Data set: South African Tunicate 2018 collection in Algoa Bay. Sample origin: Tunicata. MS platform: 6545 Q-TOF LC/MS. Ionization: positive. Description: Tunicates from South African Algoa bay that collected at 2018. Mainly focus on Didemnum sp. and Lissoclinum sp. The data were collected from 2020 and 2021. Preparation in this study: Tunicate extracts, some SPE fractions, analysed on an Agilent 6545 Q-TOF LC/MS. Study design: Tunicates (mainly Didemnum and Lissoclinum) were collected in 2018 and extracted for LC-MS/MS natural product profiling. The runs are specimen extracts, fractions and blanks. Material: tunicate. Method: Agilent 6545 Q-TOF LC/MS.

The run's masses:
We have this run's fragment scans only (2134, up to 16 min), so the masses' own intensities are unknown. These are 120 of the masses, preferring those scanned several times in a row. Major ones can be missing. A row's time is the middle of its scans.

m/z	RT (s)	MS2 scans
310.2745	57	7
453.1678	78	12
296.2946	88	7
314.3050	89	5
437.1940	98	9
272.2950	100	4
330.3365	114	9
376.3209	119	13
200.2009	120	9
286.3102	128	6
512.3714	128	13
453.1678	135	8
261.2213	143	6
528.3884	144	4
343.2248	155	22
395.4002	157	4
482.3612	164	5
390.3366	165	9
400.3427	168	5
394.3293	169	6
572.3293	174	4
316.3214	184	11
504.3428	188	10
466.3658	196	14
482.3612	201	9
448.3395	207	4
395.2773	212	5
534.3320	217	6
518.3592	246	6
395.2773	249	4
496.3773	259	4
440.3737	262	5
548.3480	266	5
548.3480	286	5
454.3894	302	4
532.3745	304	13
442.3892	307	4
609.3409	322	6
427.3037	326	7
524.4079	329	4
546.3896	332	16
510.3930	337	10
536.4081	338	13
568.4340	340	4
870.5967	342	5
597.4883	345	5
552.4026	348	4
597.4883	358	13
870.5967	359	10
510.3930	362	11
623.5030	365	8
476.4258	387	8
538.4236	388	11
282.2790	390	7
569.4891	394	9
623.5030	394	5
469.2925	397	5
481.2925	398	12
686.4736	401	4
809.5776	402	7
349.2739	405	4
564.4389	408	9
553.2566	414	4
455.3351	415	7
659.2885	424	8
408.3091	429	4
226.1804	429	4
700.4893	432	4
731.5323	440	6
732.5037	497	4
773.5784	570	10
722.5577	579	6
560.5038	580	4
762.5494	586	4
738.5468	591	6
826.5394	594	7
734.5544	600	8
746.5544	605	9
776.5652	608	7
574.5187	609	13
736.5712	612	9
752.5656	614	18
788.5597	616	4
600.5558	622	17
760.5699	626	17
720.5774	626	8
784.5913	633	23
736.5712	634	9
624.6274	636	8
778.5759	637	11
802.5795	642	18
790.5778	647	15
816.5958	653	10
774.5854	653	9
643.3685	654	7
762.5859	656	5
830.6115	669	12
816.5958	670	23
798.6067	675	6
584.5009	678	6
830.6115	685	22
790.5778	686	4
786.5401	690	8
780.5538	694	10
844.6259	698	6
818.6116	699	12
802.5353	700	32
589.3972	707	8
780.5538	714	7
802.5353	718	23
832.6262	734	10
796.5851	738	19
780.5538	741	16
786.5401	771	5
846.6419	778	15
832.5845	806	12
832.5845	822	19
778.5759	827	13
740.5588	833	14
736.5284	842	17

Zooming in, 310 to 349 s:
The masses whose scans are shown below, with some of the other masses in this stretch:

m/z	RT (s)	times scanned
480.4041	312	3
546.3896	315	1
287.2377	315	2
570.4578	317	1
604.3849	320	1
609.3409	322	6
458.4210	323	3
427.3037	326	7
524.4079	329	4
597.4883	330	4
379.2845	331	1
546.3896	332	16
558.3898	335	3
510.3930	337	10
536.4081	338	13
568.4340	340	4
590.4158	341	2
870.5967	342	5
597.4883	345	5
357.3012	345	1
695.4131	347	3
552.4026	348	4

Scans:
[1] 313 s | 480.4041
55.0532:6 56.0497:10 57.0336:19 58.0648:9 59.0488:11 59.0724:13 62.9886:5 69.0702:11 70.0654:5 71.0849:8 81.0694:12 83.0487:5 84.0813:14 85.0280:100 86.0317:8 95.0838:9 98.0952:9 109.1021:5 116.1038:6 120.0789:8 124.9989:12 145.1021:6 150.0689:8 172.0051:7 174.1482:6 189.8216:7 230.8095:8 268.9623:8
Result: Composition C29H54NO4+; not identified further. Class: Fatty Acyls.
Fragment ions: 174.1482: C9H20NO2+; 109.1021: C8H13+; 85.0280: C4H5O2+; 84.0813: C5H10N+; 83.0487: C5H7O+; 81.0694: C6H9+; 71.0849: C5H11+; 70.0654: C4H8N+; 69.0702: C5H9+; 59.0488: C3H7O+; 58.0648: C3H8N+; 57.0336: C3H5O+; 56.0497: C3H6N+; 55.0532: C4H7+

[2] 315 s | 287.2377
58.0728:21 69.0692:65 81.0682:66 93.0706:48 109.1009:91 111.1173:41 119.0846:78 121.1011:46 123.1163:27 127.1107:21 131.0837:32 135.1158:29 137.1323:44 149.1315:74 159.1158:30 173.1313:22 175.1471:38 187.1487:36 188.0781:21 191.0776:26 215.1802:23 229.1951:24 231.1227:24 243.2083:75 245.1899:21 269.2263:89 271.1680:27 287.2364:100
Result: Composition C20H31O+; not identified further.
Fragment ions: 287.2364: precursor; 269.2263: C20H29+ loss of H2O; 245.1899: C17H25O+ loss of C3H6; 229.1951: C17H25+ loss of C3H6O; 215.1802: C16H23+ loss of C4H8O; 187.1487: C14H19+; 175.1471: C13H19+; 159.1158: C12H15+; 149.1315: C11H17+; 137.1323: C10H17+; 135.1158: C10H15+; 127.1107: C8H15O+; 123.1163: C9H15+; 121.1011: C9H13+; 119.0846: C9H11+; 111.1173: C8H15+; 109.1009: C8H13+; 93.0706: C7H9+; 69.0692: C5H9+
Candidates for C20H30O [M+H]+, with the chance of each: CC(C=CC1=C(C)CCCC1(C)C)=CCCC(C)=CC=O (6%); retro-retinol, CC(C=CC=C(C)CCO)=CC=C1C(C)=CCCC1(C)C (6%); other (88%)

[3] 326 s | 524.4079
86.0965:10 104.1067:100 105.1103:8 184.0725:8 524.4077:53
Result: Level 3: related to LPC O-18:0, with +CH2 (+14.0157 Da). Formula C27H58NO6P, [M+H]+. Reads as one more CH2 (methylated form or homolog).
Fragment ions: 524.4077: precursor; 104.1067: C5H14NO+; 86.0965: C5H12N+

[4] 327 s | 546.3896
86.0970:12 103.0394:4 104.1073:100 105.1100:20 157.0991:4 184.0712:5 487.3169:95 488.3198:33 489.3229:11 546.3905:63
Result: Comes out with scan 3, and the two masses fit one molecule, C27H58NO6P, as [M+H]+ there and [M+Na]+ here. So this ion is probably C27H58NNaO6P+.
Fragment ions: 546.3905: precursor; 487.3169: C24H49NaO6P+ loss of C3H9N; 104.1073: C5H14NO+; 103.0394: C4H7O3+; 86.0970: C5H12N+
Candidates for C27H58NO6P [M+Na]+, with the chance of each: Edelfosine, CCCCCCCCCCCCCCCCCCOCC(COP(=O)([O-])OCC[N+](C)(C)C)OC (46%); other (54%)

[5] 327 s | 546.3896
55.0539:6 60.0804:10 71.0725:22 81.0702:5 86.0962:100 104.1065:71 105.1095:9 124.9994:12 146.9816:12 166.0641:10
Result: Comes out with scan 3, and together they fit one molecule, C27H58NO6P, as [M+H]+ there and [M+Na]+ here. So this ion is probably C27H58NNaO6P+.
Fragment ions: 146.9816: C2H5NaO4P+; 104.1065: C5H14NO+; 86.0962: C5H12N+; 81.0702: C6H9+; 60.0804: C3H10N+; 55.0539: C4H7+

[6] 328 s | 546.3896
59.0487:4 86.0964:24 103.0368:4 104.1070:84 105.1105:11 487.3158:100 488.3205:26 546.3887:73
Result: Appears at about the same time as scan 3, and the two masses fit one molecule, C27H58NO6P, as [M+H]+ there and [M+Na]+ here. So this ion is probably C27H58NNaO6P+.
Fragment ions: 546.3887: precursor; 487.3158: C24H49NaO6P+ loss of C3H9N; 104.1070: C5H14NO+; 86.0964: C5H12N+

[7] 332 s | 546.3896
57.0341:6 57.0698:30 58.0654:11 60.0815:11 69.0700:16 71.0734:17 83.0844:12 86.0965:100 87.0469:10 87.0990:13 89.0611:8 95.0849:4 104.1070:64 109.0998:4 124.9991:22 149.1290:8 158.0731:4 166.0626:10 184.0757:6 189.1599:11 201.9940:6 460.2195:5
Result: Appears at about the same time as scan 3, and the two masses fit one molecule, C27H58NO6P, as [M+H]+ there and [M+Na]+ here. So this ion is probably C27H58NNaO6P+.
Fragment ions: 104.1070: C5H14NO+; 95.0849: C7H11+; 86.0965: C5H12N+; 69.0700: C5H9+; 60.0815: C3H10N+; 58.0654: C3H8N+; 57.0698: C4H9+; 57.0341: C3H5O+

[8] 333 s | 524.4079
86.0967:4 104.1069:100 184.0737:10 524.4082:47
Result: Composition C27H59NO6P+; not identified further. Class: Glycerophospholipids.
Fragment ions: 524.4082: precursor; 104.1069: C5H14NO+; 86.0967: C5H12N+

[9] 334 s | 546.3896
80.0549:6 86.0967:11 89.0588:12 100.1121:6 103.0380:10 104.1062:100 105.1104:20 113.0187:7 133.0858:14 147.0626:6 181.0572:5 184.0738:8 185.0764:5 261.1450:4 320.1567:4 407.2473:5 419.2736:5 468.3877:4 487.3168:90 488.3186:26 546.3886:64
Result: Appears at about the same time as scan 3, and together they fit one molecule, C27H58NO6P, as [M+H]+ there and [M+Na]+ here. That would make the ion C27H58NNaO6P+.
Fragment ions: 546.3886: precursor; 487.3168: C24H49NaO6P+ loss of C3H9N; 104.1062: C5H14NO+; 100.1121: C6H14N+; 86.0967: C5H12N+

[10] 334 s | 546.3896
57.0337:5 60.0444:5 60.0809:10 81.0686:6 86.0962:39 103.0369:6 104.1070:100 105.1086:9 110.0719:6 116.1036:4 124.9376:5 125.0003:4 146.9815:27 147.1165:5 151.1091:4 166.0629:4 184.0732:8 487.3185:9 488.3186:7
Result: Comes out with scan 3, and the two masses fit one molecule, C27H58NO6P, as [M+H]+ there and [M+Na]+ here. The ion is then C27H58NNaO6P+.
Fragment ions: 151.1091: C8H16NaO+; 147.1165: C11H15+; 146.9815: C2H5NaO4P+; 104.1070: C5H14NO+; 86.0962: C5H12N+; 60.0809: C3H10N+; 60.0444: C2H6NO+; 57.0337: C3H5O+
Candidates for C27H58NO6P [M+Na]+, with the chance of each: Edelfosine, CCCCCCCCCCCCCCCCCCOCC(COP(=O)([O-])OCC[N+](C)(C)C)OC (47%); PC(O-1:0/O-18:0), CCCCCCCCCCCCCCCCCCOC(COC)COP(=O)([O-])OCC[N+](C)(C)C (3%); other (50%)

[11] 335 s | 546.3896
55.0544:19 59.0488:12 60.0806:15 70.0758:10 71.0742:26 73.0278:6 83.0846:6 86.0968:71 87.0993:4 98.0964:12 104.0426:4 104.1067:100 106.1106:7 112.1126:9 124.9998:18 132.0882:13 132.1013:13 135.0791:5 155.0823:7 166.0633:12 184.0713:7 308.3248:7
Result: Elutes with scan 3, and the two masses fit one molecule, C27H58NO6P, as [M+H]+ there and [M+Na]+ here. So this ion is probably C27H58NNaO6P+.
Fragment ions: 132.1013: C6H14NO2+; 112.1126: C7H14N+; 104.1067: C5H14NO+; 98.0964: C6H12N+; 86.0968: C5H12N+; 83.0846: C6H11+; 73.0278: C3H5O2+; 60.0806: C3H10N+; 59.0488: C3H7O+; 55.0544: C4H7+

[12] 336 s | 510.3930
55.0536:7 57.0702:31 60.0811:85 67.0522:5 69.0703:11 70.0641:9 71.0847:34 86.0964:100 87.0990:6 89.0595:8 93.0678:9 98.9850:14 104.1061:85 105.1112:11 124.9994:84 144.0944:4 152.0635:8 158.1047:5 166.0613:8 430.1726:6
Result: Tentative composition C26H57NO6P+.
Fragment ions: 124.9994: C2H6O4P+; 104.1061: C5H14NO+; 98.9850: H4O4P+; 86.0964: C5H12N+; 71.0847: C5H11+; 70.0641: C4H8N+; 69.0703: C5H9+; 60.0811: C3H10N+; 57.0702: C4H9+; 55.0536: C4H7+

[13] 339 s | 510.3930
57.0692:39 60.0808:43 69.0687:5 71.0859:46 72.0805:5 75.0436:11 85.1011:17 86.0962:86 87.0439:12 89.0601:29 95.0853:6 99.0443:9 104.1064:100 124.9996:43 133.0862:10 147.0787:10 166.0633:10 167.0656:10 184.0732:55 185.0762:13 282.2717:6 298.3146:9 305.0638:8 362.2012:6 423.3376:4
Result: [M+H]+ of C26H56NO6P. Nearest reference: LPC O-18:0; the fit is partial. Compound class: ether lysophosphatidylcholine.
Fragment ions: 124.9996: C2H6O4P+; 104.1064: C5H14NO+; 86.0962: C5H12N+; 85.1011: C6H13+; 75.0436: C3H7O2+; 71.0859: C5H11+; 60.0808: C3H10N+; 57.0692: C4H9+

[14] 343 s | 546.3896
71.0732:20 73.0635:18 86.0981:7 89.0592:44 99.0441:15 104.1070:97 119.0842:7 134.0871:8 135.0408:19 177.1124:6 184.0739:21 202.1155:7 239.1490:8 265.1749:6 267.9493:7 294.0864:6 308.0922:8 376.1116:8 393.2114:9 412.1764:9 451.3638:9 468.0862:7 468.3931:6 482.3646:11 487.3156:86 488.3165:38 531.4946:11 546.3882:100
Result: This mass peaks at the same time as that of scan 3, and the two masses fit one molecule, C27H58NO6P, as [M+H]+ there and [M+Na]+ here. So this ion is probably C27H58NNaO6P+.
Fragment ions: 546.3882: precursor; 487.3156: C24H49NaO6P+ loss of C3H9N; 104.1070: C5H14NO+; 99.0441: C5H7O2+
Candidates for C27H58NO6P [M+Na]+, with the chance of each: Edelfosine, CCCCCCCCCCCCCCCCCCOCC(COP(=O)([O-])OCC[N+](C)(C)C)OC (49%); PC(O-1:0/O-18:0), CCCCCCCCCCCCCCCCCCOC(COC)COP(=O)([O-])OCC[N+](C)(C)C (3%); other (48%)

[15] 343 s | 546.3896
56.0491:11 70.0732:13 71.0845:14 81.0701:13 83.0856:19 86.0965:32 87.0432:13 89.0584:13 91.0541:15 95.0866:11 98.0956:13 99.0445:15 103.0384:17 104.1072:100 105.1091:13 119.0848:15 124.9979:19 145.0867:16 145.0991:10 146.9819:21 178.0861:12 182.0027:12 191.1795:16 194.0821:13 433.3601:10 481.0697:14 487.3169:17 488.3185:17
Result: This mass peaks at the same time as that of scan 3, and together they fit one molecule, C27H58NO6P, as [M+H]+ there and [M+Na]+ here. The ion is then C27H58NNaO6P+.
Fragment ions: 487.3169: C24H49NaO6P+ loss of C3H9N; 191.1795: C14H23+; 178.0861: C10H12NO2+; 146.9819: C2H5NaO4P+; 145.0867: C7H13O3+; 119.0848: C9H11+; 104.1072: C5H14NO+; 103.0384: C4H7O3+; 99.0445: C5H7O2+; 98.0956: C6H12N+; 91.0541: C7H7+; 87.0432: C4H7O2+; 86.0965: C5H12N+; 83.0856: C6H11+; 81.0701: C6H9+; 71.0845: C5H11+; 56.0491: C3H6N+
Candidates for C27H58NO6P [M+Na]+, with the chance of each: Edelfosine, CCCCCCCCCCCCCCCCCCOCC(COP(=O)([O-])OCC[N+](C)(C)C)OC (49%); PC(O-1:0/O-18:0), CCCCCCCCCCCCCCCCCCOC(COC)COP(=O)([O-])OCC[N+](C)(C)C (3%); other (48%)

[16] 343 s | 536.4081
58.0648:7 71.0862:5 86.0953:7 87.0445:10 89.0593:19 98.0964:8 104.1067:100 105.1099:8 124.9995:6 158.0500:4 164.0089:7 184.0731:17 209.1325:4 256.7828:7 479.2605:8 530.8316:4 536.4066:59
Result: Likely formula C28H58NO6P ([M+H]+, ion C28H59NO6P+). Class: Glycerophospholipids.
Fragment ions: 536.4066: precursor; 209.1325: C16H17+; 124.9995: C2H6O4P+; 104.1067: C5H14NO+; 98.0964: C6H12N+; 87.0445: C4H7O2+; 71.0862: C5H11+; 58.0648: C3H8N+

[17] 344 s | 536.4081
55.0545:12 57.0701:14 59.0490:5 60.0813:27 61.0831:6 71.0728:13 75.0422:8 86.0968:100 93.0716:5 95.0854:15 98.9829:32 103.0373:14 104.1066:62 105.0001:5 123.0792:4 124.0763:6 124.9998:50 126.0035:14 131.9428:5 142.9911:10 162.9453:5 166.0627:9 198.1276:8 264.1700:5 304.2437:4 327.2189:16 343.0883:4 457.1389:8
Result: Likely formula C28H58NO6P ([M+H]+, ion C28H59NO6P+). Class: Glycerophospholipids.
Fragment ions: 198.1276: C14H16N+; 166.0627: C5H13NO3P+; 124.9998: C2H6O4P+; 124.0763: C7H10NO+; 104.1066: C5H14NO+; 95.0854: C7H11+; 86.0968: C5H12N+; 60.0813: C3H10N+; 59.0490: C3H7O+; 57.0701: C4H9+; 55.0545: C4H7+
Candidates for C28H58NO6P [M+H]+, with the chance of each: CCCCCCCCCCCCCCCCCCOCC(CP(=O)([O-])OCC[N+](C)(C)C)OC(C)=O (6%); CCCCCCCCCCCCC=CCCCCCOCC(COP(=O)([O-])OCC[N+](C)(C)C)OC (5%); other (89%)

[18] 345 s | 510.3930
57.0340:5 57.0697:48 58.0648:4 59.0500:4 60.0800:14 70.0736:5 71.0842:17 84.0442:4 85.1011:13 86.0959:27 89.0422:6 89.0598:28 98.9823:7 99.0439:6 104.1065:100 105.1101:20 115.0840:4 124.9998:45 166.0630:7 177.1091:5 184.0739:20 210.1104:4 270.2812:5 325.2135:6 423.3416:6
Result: Tentative composition C26H57NO6P+. Class: Glycerophospholipids.
Fragment ions: 325.2135: C15H34O5P+; 166.0630: C5H13NO3P+; 124.9998: C2H6O4P+; 104.1065: C5H14NO+; 99.0439: C5H7O2+; 86.0959: C5H12N+; 85.1011: C6H13+; 84.0442: C4H6NO+; 60.0800: C3H10N+; 59.0500: C3H7O+; 58.0648: C3H8N+; 57.0697: C4H9+; 57.0340: C3H5O+

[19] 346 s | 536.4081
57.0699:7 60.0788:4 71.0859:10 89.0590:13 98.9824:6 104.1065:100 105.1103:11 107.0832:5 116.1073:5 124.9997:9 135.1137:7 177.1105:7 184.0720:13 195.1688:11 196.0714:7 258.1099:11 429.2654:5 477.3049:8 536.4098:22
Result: Likely the lipid LPC O-20:1 (C28H58NO6P, [M+H]+).
Fragment ions: 536.4098: precursor; 258.1099: C8H21NO6P+; 124.9997: C2H6O4P+; 116.1073: C6H14NO+; 104.1065: C5H14NO+; 71.0859: C5H11+; 57.0699: C4H9+

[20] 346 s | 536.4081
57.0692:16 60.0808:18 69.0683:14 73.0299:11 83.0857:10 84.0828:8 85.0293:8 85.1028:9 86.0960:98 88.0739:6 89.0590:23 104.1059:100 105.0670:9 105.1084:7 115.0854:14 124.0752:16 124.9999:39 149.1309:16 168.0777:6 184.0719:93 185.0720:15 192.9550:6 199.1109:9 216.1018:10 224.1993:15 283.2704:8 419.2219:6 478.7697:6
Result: A weak lead: LPC O-20:1, C28H58NO6P, [M+H]+.
Fragment ions: 199.1109: C14H15O+; 168.0777: C5H15NO3P+; 124.9999: C2H6O4P+; 124.0752: C7H10NO+; 104.1059: C5H14NO+; 86.0960: C5H12N+; 85.0293: C4H5O2+; 83.0857: C6H11+; 60.0808: C3H10N+; 57.0692: C4H9+

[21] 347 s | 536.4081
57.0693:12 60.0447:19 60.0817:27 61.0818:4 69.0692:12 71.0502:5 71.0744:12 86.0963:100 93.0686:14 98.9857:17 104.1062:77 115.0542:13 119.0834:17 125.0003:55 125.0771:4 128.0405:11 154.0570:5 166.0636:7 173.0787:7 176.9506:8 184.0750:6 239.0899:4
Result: Likely formula C28H58NO6P ([M+H]+, ion C28H59NO6P+). Class: Glycerophospholipids.
Fragment ions: 166.0636: C5H13NO3P+; 125.0003: C2H6O4P+; 115.0542: C9H7+; 104.1062: C5H14NO+; 86.0963: C5H12N+; 69.0692: C5H9+; 60.0817: C3H10N+; 60.0447: C2H6NO+; 57.0693: C4H9+
Candidates for C28H58NO6P [M+H]+, with the chance of each: CCCCCCCCCCCCCCCCCCOCC(CP(=O)([O-])OCC[N+](C)(C)C)OC(C)=O (6%); CCCCCCCCCCCCC=CCCCCCOCC(COP(=O)([O-])OCC[N+](C)(C)C)OC (5%); other (89%)

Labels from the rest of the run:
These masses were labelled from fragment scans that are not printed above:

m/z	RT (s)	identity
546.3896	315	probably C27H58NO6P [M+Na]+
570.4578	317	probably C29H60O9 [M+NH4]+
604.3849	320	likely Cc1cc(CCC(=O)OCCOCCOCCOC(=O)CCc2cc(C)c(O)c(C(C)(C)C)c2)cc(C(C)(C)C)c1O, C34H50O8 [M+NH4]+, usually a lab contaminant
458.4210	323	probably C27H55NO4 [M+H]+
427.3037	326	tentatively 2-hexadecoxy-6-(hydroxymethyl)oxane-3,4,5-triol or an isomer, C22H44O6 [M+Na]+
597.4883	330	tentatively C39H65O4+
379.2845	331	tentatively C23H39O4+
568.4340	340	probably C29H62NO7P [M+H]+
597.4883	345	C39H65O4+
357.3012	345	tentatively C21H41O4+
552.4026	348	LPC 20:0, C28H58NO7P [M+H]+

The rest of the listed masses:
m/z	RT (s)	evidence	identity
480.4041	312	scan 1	C29H54NO4+
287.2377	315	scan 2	C20H31O+
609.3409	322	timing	probably [M+Na]+ of the molecule that gives 604.3849 (C34H50O8), usually a lab contaminant
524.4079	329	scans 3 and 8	probably C27H58NO6P [M+H]+
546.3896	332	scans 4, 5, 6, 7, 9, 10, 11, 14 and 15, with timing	probably [M+Na]+ of the molecule that gives 524.4079 (C27H58NO6P)
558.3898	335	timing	probably [M+Na]+ of the molecule that gives 536.4081 (likely LPC O-20:1)
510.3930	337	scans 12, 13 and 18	tentatively LPC O-18:0 or an isomer, C26H56NO6P [M+H]+
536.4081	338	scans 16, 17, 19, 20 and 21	likely LPC O-20:1, C28H58NO6P [M+H]+
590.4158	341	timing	probably [M+Na]+ of the molecule that gives 568.4340 (C29H62NO7P)
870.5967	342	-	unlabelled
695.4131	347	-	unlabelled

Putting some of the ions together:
- At 320 s, 2 masses probably come from one molecule, likely Cc1cc(CCC(=O)OCCOCCOCCOC(=O)CCc2cc(C)c(O)c(C(C)(C)C)c2)cc(C(C)(C)C)c1O (C34H50O8), usually a lab contaminant: 604.3849 [M+NH4]+ and 609.3409 [M+Na]+.
- At 329 s, 2 masses probably come from one molecule, C27H58NO6P: 524.4079 [M+H]+ and 546.3896 [M+Na]+.
- At 338 s, 2 masses probably come from one molecule, likely LPC O-20:1 (C28H58NO6P): 536.4081 [M+H]+ and 558.3898 [M+Na]+.
- At 340 s, 2 masses probably come from one molecule, C29H62NO7P: 568.4340 [M+H]+ and 590.4158 [M+Na]+.